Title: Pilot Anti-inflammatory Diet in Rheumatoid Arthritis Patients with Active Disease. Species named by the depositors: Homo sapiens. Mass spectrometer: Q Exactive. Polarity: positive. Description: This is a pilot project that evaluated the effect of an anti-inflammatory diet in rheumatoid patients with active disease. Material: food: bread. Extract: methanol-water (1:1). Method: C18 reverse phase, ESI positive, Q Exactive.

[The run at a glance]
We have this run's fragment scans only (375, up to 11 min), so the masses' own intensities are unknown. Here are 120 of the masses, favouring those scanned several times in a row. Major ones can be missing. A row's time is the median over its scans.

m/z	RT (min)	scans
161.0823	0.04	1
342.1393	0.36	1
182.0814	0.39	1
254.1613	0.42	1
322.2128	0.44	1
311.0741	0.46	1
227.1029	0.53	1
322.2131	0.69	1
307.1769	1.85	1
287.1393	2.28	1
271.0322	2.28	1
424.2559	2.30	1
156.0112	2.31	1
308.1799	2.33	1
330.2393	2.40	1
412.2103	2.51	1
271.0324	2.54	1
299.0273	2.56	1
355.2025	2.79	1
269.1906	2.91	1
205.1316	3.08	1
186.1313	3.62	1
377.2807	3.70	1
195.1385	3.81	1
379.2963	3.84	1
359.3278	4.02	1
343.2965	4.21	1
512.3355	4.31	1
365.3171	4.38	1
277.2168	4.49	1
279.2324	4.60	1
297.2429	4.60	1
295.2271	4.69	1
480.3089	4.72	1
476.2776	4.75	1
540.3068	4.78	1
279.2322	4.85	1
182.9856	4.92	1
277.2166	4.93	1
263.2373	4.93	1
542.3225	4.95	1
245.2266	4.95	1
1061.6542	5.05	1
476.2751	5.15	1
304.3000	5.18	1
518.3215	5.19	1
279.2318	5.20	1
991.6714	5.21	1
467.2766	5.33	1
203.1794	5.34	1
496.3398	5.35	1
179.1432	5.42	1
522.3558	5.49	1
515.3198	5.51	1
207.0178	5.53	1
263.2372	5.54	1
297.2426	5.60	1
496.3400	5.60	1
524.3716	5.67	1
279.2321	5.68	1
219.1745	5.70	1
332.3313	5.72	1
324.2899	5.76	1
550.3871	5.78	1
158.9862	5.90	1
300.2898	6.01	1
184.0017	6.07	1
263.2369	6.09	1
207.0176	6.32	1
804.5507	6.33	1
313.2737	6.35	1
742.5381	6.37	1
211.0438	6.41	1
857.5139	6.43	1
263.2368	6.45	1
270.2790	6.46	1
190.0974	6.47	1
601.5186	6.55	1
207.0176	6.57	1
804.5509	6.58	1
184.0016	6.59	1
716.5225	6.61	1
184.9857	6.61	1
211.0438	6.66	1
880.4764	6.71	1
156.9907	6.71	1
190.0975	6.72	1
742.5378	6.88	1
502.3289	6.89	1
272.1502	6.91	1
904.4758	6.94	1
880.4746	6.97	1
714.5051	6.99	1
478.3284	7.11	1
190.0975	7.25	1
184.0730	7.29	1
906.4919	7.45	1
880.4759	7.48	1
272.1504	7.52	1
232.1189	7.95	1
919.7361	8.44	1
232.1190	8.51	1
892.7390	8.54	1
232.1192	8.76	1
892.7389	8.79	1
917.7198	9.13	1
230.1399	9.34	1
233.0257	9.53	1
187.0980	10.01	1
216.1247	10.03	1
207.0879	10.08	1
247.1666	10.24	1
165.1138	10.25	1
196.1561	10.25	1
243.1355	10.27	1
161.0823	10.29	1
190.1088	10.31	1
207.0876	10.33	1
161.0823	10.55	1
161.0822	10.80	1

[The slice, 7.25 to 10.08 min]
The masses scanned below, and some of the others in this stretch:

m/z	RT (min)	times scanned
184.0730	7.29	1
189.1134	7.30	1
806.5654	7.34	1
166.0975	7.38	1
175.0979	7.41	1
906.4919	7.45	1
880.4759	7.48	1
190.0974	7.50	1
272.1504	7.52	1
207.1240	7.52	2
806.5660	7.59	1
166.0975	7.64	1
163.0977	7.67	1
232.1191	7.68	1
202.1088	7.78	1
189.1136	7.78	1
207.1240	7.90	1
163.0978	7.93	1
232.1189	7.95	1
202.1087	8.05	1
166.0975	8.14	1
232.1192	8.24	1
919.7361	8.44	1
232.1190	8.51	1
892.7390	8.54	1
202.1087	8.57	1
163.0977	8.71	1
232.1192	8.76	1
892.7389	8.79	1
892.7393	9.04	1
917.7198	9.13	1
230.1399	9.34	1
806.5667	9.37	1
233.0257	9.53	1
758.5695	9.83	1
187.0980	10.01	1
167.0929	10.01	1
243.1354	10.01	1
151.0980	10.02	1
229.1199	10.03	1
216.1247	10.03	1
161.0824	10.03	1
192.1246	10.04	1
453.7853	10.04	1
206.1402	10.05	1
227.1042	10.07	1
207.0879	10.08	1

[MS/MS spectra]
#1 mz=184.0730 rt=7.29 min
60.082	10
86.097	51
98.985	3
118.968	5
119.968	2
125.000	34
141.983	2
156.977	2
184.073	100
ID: The ion is C5H15NO4P+. Estimated probability 1.00.
Peak formulas, by exact mass: 60.082: C3H10N+; 86.097: C5H12N+ loss of H3PO4; 98.985: H4O4P+ loss of C5H11N; 125.000: C2H6O4P+ loss of C3H9N; 184.073: C5H15NO4P+ precursor

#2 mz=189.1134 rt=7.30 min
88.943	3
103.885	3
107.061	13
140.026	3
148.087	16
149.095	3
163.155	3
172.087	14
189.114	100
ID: The ion is C10H13N4+. Estimated probability 0.99.
Peak formulas, by exact mass: 107.061: C6H7N2+ loss of C4H6N2; 148.087: C8H10N3+ loss of C2H3N; 149.095: C8H11N3+•; 172.087: C10H10N3+ loss of NH3; 189.114: C10H13N4+ precursor

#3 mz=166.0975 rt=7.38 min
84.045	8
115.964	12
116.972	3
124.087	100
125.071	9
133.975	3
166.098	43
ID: The ion is C8H12N3O+. Estimated probability 1.00. Likely class: Organonitrogen compounds.
Peak formulas, by exact mass: 84.045: C4H6NO+ loss of C4H6N2; 124.087: C6H10N3+ loss of C2H2O; 125.071: C6H9N2O+ loss of C2H3N; 166.098: C8H12N3O+ precursor

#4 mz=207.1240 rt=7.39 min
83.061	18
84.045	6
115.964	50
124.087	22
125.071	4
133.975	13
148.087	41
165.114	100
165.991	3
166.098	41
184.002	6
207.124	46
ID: The ion is C10H15N4O+. Estimated probability 0.95.
Peak formulas, by exact mass: 83.061: C4H7N2+; 84.045: C4H6NO+; 124.087: C6H10N3+ loss of C4H5NO; 125.071: C6H9N2O+ loss of C4H6N2; 148.087: C8H10N3+ loss of C2H5NO; 165.114: C8H13N4+ loss of C2H2O; 166.098: C8H12N3O+ loss of C2H3N; 207.124: C10H15N4O+ precursor

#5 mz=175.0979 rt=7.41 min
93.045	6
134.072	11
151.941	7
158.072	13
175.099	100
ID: The ion is C9H11N4+. Estimated probability 0.99.
Peak formulas, by exact mass: 93.045: C5H5N2+ loss of C4H6N2; 134.072: C7H8N3+ loss of C2H3N; 158.072: C9H8N3+ loss of NH3; 175.099: C9H11N4+ precursor

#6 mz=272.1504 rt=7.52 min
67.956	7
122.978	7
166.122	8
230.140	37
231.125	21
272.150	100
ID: Best ion formula, uncertain: C14H18N5O+. This scan alone may not settle the call. Estimated probability 0.67.
Peak formulas, by exact mass: 166.122: C10H16NO+; 230.140: C12H16N5+ loss of C2H2O; 231.125: C12H15N4O+ loss of C2H3N; 272.150: C14H18N5O+ precursor

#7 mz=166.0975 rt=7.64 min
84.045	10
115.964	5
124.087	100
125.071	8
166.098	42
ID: The ion is C8H12N3O+. Estimated probability 1.00. Likely class: Organonitrogen compounds.
Peak formulas, by exact mass: 84.045: C4H6NO+ loss of C4H6N2; 124.087: C6H10N3+ loss of C2H2O; 125.071: C6H9N2O+ loss of C2H3N; 166.098: C8H12N3O+ precursor

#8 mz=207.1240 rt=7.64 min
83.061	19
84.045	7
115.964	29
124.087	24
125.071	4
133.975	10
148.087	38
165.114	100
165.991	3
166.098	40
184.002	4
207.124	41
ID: The ion is C10H15N4O+. Estimated probability 0.95.
Peak formulas, by exact mass: 83.061: C4H7N2+; 84.045: C4H6NO+; 124.087: C6H10N3+ loss of C4H5NO; 125.071: C6H9N2O+ loss of C4H6N2; 148.087: C8H10N3+ loss of C2H5NO; 165.114: C8H13N4+ loss of C2H2O; 166.098: C8H12N3O+ loss of C2H3N; 207.124: C10H15N4O+ precursor

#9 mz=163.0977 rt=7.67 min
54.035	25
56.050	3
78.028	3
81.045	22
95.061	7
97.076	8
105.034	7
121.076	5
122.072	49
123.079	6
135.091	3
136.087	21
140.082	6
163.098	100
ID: The ion is C8H11N4+. Estimated probability 1.00.
Peak formulas, by exact mass: 54.035: C3H4N+; 56.050: C3H6N+; 81.045: C4H5N2+ loss of C4H6N2; 95.061: C5H7N2+ loss of C3H4N2; 97.076: C5H9N2+ loss of C3H2N2; 121.076: C7H9N2+ loss of CH2N2; 122.072: C6H8N3+ loss of C2H3N; 123.079: C6H9N3+•; 136.087: C7H10N3+ loss of HCN; 163.098: C8H11N4+ precursor

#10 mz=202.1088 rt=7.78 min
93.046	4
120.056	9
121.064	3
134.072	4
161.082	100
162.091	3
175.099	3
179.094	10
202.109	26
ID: The ion is C10H12N5+. Estimated probability 1.00.
Peak formulas, by exact mass: 120.056: C6H6N3+ loss of C4H6N2; 161.082: C8H9N4+ loss of C2H3N; 202.109: C10H12N5+ precursor

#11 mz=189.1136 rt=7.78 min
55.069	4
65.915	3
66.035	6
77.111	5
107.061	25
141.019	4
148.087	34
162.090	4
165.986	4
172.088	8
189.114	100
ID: The ion is C10H13N4+. Estimated probability 0.99.
Peak formulas, by exact mass: 66.035: C4H4N+; 107.061: C6H7N2+ loss of C4H6N2; 148.087: C8H10N3+ loss of C2H3N; 162.090: C8H10N4+•; 172.088: C10H10N3+ loss of NH3; 189.114: C10H13N4+ precursor

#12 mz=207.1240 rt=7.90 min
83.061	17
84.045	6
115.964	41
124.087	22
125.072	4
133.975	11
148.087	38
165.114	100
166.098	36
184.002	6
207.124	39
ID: The ion is C10H15N4O+. Estimated probability 0.95.
Peak formulas, by exact mass: 83.061: C4H7N2+; 84.045: C4H6NO+; 124.087: C6H10N3+ loss of C4H5NO; 125.072: C6H9N2O+ loss of C4H6N2; 148.087: C8H10N3+ loss of C2H5NO; 165.114: C8H13N4+ loss of C2H2O; 166.098: C8H12N3O+ loss of C2H3N; 207.124: C10H15N4O+ precursor

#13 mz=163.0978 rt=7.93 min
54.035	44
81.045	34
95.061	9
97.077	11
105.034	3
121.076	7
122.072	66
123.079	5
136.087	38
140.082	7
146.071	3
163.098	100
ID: The ion is C8H11N4+. Estimated probability 1.00.
Peak formulas, by exact mass: 54.035: C3H4N+; 81.045: C4H5N2+ loss of C4H6N2; 95.061: C5H7N2+ loss of C3H4N2; 97.077: C5H9N2+ loss of C3H2N2; 121.076: C7H9N2+ loss of CH2N2; 122.072: C6H8N3+ loss of C2H3N; 136.087: C7H10N3+ loss of HCN; 146.071: C8H8N3+ loss of NH3; 163.098: C8H11N4+ precursor

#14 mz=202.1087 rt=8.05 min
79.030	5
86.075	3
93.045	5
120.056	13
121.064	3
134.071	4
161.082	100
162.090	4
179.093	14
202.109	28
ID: The ion is C10H12N5+. Estimated probability 1.00.
Peak formulas, by exact mass: 79.030: C4H3N2+; 93.045: C5H5N2+; 120.056: C6H6N3+ loss of C4H6N2; 161.082: C8H9N4+ loss of C2H3N; 202.109: C10H12N5+ precursor

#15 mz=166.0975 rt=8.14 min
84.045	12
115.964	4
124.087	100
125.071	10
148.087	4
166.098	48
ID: Likely formula C8H11N3O ([M+H]+, ion C8H12N3O+). Estimated probability 0.99. Likely class: Organonitrogen compounds.
Candidates for C8H11N3O [M+H]+, with the chance of each: N-(2,5-dimethylpyrimidin-4-yl)acetamide, CC(=O)Nc1nc(C)ncc1C (in silico) (0.08); N-(2,6-dimethylpyrimidin-4-yl)acetamide, CC(=O)Nc1cc(C)nc(C)n1 (in silico) (0.06); N-(4,6-dimethylpyrimidin-2-yl)acetamide, CC(=O)Nc1nc(C)cc(C)n1 (0.06); other (0.80)
Peak formulas, by exact mass: 84.045: C4H6NO+ loss of C4H6N2; 124.087: C6H10N3+ loss of C2H2O; 125.071: C6H9N2O+ loss of C2H3N; 166.098: C8H12N3O+ precursor

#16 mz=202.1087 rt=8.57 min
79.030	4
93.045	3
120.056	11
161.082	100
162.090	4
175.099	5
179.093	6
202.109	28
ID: The ion is C10H12N5+. Estimated probability 1.00.
Peak formulas, by exact mass: 120.056: C6H6N3+ loss of C4H6N2; 161.082: C8H9N4+ loss of C2H3N; 175.099: C9H11N4+ loss of HCN; 202.109: C10H12N5+ precursor

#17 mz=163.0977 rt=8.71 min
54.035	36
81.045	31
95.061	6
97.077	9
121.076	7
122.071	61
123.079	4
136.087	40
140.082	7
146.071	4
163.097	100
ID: The ion is C8H11N4+. Estimated probability 1.00.
Peak formulas, by exact mass: 54.035: C3H4N+; 81.045: C4H5N2+ loss of C4H6N2; 95.061: C5H7N2+ loss of C3H4N2; 97.077: C5H9N2+ loss of C3H2N2; 121.076: C7H9N2+ loss of CH2N2; 122.071: C6H8N3+ loss of C2H3N; 136.087: C7H10N3+ loss of HCN; 146.071: C8H8N3+ loss of NH3; 163.097: C8H11N4+ precursor

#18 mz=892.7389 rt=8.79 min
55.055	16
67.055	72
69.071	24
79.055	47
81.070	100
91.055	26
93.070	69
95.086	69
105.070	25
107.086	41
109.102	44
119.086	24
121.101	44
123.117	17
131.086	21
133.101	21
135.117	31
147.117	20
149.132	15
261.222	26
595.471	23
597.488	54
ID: Level 3: TG 54:8 | C57H94O6 | [M+NH4]+.
Peak formulas, by exact mass: 55.055: C4H7+; 67.055: C5H7+; 69.071: C5H9+; 79.055: C6H7+; 81.070: C6H9+; 91.055: C7H7+; 93.070: C7H9+; 95.086: C7H11+; 105.070: C8H9+; 107.086: C8H11+; 109.102: C8H13+; 119.086: C9H11+; 121.101: C9H13+; 123.117: C9H15+; 131.086: C10H11+; 133.101: C10H13+; 135.117: C10H15+; 147.117: C11H15+; 149.132: C11H17+; 261.222: C18H29O+; 595.471: C39H63O4+; 597.488: C39H65O4+

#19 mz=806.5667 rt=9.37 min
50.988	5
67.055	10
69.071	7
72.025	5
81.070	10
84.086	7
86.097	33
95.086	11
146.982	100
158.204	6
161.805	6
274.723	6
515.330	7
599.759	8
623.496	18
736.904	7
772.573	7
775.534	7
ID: Likely formula C44H82NO8P ([M+Na]+, ion C44H82NNaO8P+). Estimated probability 0.77. Likely class: Glycerophospholipids.
Peak formulas, by exact mass: 67.055: C5H7+; 69.071: C5H9+; 81.070: C6H9+; 86.097: C5H12N+; 95.086: C7H11+; 146.982: C2H5NaO4P+; 515.330: C29H49NaO4P+

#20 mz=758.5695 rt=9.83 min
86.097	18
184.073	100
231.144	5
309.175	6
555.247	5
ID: Lipid: PC 34:2 (C42H80NO8P, [M+H]+).
Peak formulas, by exact mass: 86.097: C5H12N+; 184.073: C5H15NO4P+

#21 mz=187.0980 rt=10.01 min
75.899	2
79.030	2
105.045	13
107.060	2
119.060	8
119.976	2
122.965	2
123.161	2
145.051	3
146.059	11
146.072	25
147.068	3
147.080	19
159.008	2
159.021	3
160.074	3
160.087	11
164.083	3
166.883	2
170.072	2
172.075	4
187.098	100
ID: The ion is C10H11N4+. Estimated probability 0.96.
Peak formulas, by exact mass: 79.030: C4H3N2+; 105.045: C6H5N2+ loss of C4H6N2; 107.060: C6H7N2+ loss of C4H4N2; 119.060: C7H7N2+ loss of C3H4N2; 145.051: C7H5N4+ loss of C3H6; 146.059: C7H6N4+•; 146.072: C8H8N3+ loss of C2H3N; 147.068: C7H7N4+ loss of C3H4; 147.080: C8H9N3+•; 160.087: C9H10N3+ loss of HCN; 170.072: C10H8N3+ loss of NH3; 172.075: C9H8N4+•; 187.098: C10H11N4+ precursor

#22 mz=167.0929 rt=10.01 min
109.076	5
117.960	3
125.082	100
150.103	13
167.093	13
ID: Likely formula C7H10N4O ([M+H]+, ion C7H11N4O+). Estimated probability 0.94. Likely class: Organonitrogen compounds.
Candidates for C7H10N4O [M+H]+, with the chance of each: CC(=O)Nc1nc(C)nc(C)n1 (in silico) (0.06); CC(=O)Nc1nnc(C)c(C)n1 (in silico) (0.05); N-[6-(methylamino)pyrimidin-4-yl]acetamide, CNc1cc(NC(C)=O)ncn1 (0.04); other (0.85)
Peak formulas, by exact mass: 109.076: C6H9N2+ loss of CH2N2O; 125.082: C5H9N4+ loss of C2H2O; 167.093: C7H11N4O+ precursor

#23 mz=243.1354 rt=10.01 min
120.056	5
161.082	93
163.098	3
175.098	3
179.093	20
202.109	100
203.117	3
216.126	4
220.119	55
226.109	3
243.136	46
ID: The ion is C12H15N6+. This ion alone may not settle the call. Estimated probability 0.98.
Peak formulas, by exact mass: 120.056: C6H6N3+; 161.082: C8H9N4+ loss of C4H6N2; 202.109: C10H12N5+ loss of C2H3N; 243.136: C12H15N6+ precursor

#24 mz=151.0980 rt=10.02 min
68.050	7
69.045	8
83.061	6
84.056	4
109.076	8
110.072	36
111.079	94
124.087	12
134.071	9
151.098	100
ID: The ion is C7H11N4+. Estimated probability 0.99.
Peak formulas, by exact mass: 68.050: C4H6N+ loss of C3H5N3; 69.045: C3H5N2+ loss of C4H6N2; 83.061: C4H7N2+ loss of C3H4N2; 84.056: C3H6N3+ loss of C4H5N; 109.076: C6H9N2+ loss of CH2N2; 110.072: C5H8N3+ loss of C2H3N; 124.087: C6H10N3+ loss of HCN; 134.071: C7H8N3+ loss of NH3; 151.098: C7H11N4+ precursor

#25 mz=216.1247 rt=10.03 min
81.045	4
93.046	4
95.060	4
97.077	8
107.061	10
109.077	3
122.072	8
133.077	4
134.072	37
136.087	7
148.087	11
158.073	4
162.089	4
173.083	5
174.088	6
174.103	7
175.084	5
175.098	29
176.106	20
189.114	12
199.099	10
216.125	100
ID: The ion is C11H14N5+. Estimated probability 1.00.
Peak formulas, by exact mass: 81.045: C4H5N2+; 93.046: C5H5N2+; 95.060: C5H7N2+; 97.077: C5H9N2+; 107.061: C6H7N2+; 109.077: C6H9N2+; 122.072: C6H8N3+ loss of C5H6N2; 133.077: C8H9N2+ loss of C3H5N3; 134.072: C7H8N3+ loss of C4H6N2; 136.087: C7H10N3+ loss of C4H4N2; 148.087: C8H10N3+ loss of C3H4N2; 158.073: C9H8N3+ loss of C2H6N2; 173.083: C9H9N4+ loss of C2H5N; 174.103: C10H12N3+ loss of CH2N2; 175.098: C9H11N4+ loss of C2H3N; 176.106: C9H12N4+•; 189.114: C10H13N4+ loss of HCN; 199.099: C11H11N4+ loss of NH3; 216.125: C11H14N5+ precursor

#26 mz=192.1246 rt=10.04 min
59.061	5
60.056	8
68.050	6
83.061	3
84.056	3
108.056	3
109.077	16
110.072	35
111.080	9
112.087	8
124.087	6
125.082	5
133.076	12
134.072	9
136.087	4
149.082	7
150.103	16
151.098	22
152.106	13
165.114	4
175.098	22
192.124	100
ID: The ion is C9H14N5+. Estimated probability 1.00.
Peak formulas, by exact mass: 59.061: C2H7N2+; 68.050: C4H6N+; 83.061: C4H7N2+; 84.056: C3H6N3+; 108.056: C5H6N3+ loss of C4H8N2; 109.077: C6H9N2+ loss of C3H5N3; 110.072: C5H8N3+ loss of C4H6N2; 112.087: C5H10N3+ loss of C4H4N2; 124.087: C6H10N3+ loss of C3H4N2; 125.082: C5H9N4+ loss of C4H5N; 133.076: C8H9N2+ loss of CH5N3; 134.072: C7H8N3+ loss of C2H6N2; 136.087: C7H10N3+ loss of C2H4N2; 149.082: C7H9N4+ loss of C2H5N; 150.103: C8H12N3+ loss of CH2N2; 151.098: C7H11N4+ loss of C2H3N; 152.106: C7H12N4+•; 165.114: C8H13N4+ loss of HCN; 175.098: C9H11N4+ loss of NH3; 192.124: C9H14N5+ precursor

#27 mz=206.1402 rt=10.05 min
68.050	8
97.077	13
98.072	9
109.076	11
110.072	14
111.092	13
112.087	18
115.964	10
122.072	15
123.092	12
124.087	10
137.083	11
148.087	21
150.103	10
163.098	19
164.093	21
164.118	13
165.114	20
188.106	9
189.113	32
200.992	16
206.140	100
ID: The ion is C10H16N5+. Estimated probability 0.97.
Peak formulas, by exact mass: 68.050: C4H6N+; 97.077: C5H9N2+; 98.072: C4H8N3+; 109.076: C6H9N2+ loss of C4H7N3; 110.072: C5H8N3+ loss of C5H8N2; 111.092: C6H11N2+ loss of C4H5N3; 112.087: C5H10N3+ loss of C5H6N2; 122.072: C6H8N3+ loss of C4H8N2; 123.092: C7H11N2+ loss of C3H5N3; 124.087: C6H10N3+ loss of C4H6N2; 137.083: C6H9N4+ loss of C4H7N; 148.087: C8H10N3+ loss of C2H6N2; 150.103: C8H12N3+ loss of C2H4N2; 163.098: C8H11N4+ loss of C2H5N; 164.093: C7H10N5+ loss of C3H6; 164.118: C9H14N3+ loss of CH2N2; 165.114: C8H13N4+ loss of C2H3N; 188.106: C10H12N4+•; 189.113: C10H13N4+ loss of NH3; 206.140: C10H16N5+ precursor

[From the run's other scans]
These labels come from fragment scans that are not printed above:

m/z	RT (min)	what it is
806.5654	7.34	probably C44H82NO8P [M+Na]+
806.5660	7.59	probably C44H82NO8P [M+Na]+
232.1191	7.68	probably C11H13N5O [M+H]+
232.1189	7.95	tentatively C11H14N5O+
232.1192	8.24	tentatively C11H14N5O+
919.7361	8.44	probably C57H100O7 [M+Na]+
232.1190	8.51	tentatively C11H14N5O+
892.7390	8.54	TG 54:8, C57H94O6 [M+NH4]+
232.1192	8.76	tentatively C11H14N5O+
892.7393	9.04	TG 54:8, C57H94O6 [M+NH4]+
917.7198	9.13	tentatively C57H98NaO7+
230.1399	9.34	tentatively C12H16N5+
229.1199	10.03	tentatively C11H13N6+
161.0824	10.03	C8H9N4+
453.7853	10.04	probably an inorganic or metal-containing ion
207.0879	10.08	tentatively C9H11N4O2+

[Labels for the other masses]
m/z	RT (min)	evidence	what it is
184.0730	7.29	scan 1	C5H15NO4P+
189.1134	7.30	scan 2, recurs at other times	C10H13N4+ (perhaps background, or a peak's tail)
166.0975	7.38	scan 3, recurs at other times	C8H12N3O+ (perhaps background, or a peak's tail)
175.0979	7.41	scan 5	C9H11N4+
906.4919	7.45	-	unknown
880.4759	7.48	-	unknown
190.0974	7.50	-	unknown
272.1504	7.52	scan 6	tentatively C14H18N5O+
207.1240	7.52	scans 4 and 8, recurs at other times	C10H15N4O+ (perhaps background, or a peak's tail)
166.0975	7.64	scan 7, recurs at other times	C8H12N3O+ (perhaps background, or a peak's tail)
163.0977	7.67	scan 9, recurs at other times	C8H11N4+ (perhaps background, or a peak's tail)
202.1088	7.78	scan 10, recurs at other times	C10H12N5+ (perhaps background, or a peak's tail)
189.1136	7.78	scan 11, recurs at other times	C10H13N4+ (perhaps background, or a peak's tail)
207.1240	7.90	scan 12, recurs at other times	C10H15N4O+ (perhaps background, or a peak's tail)
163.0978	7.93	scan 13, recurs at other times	C8H11N4+ (perhaps background, or a peak's tail)
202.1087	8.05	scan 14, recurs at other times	C10H12N5+ (perhaps background, or a peak's tail)
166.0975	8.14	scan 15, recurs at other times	probably C8H11N3O [M+H]+ (perhaps background, or a peak's tail)
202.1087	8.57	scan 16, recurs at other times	C10H12N5+ (perhaps background, or a peak's tail)
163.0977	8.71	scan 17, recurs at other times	C8H11N4+ (perhaps background, or a peak's tail)
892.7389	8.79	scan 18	TG 54:8, C57H94O6 [M+NH4]+
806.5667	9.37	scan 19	probably C44H82NO8P [M+Na]+
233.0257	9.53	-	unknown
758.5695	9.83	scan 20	PC 34:2, C42H80NO8P [M+H]+
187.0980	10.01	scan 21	C10H11N4+
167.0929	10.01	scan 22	probably C7H10N4O [M+H]+
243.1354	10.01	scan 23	probably C12H15N6+
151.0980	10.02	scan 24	C7H11N4+
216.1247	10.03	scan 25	C11H14N5+
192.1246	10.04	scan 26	C9H14N5+
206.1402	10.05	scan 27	C10H16N5+
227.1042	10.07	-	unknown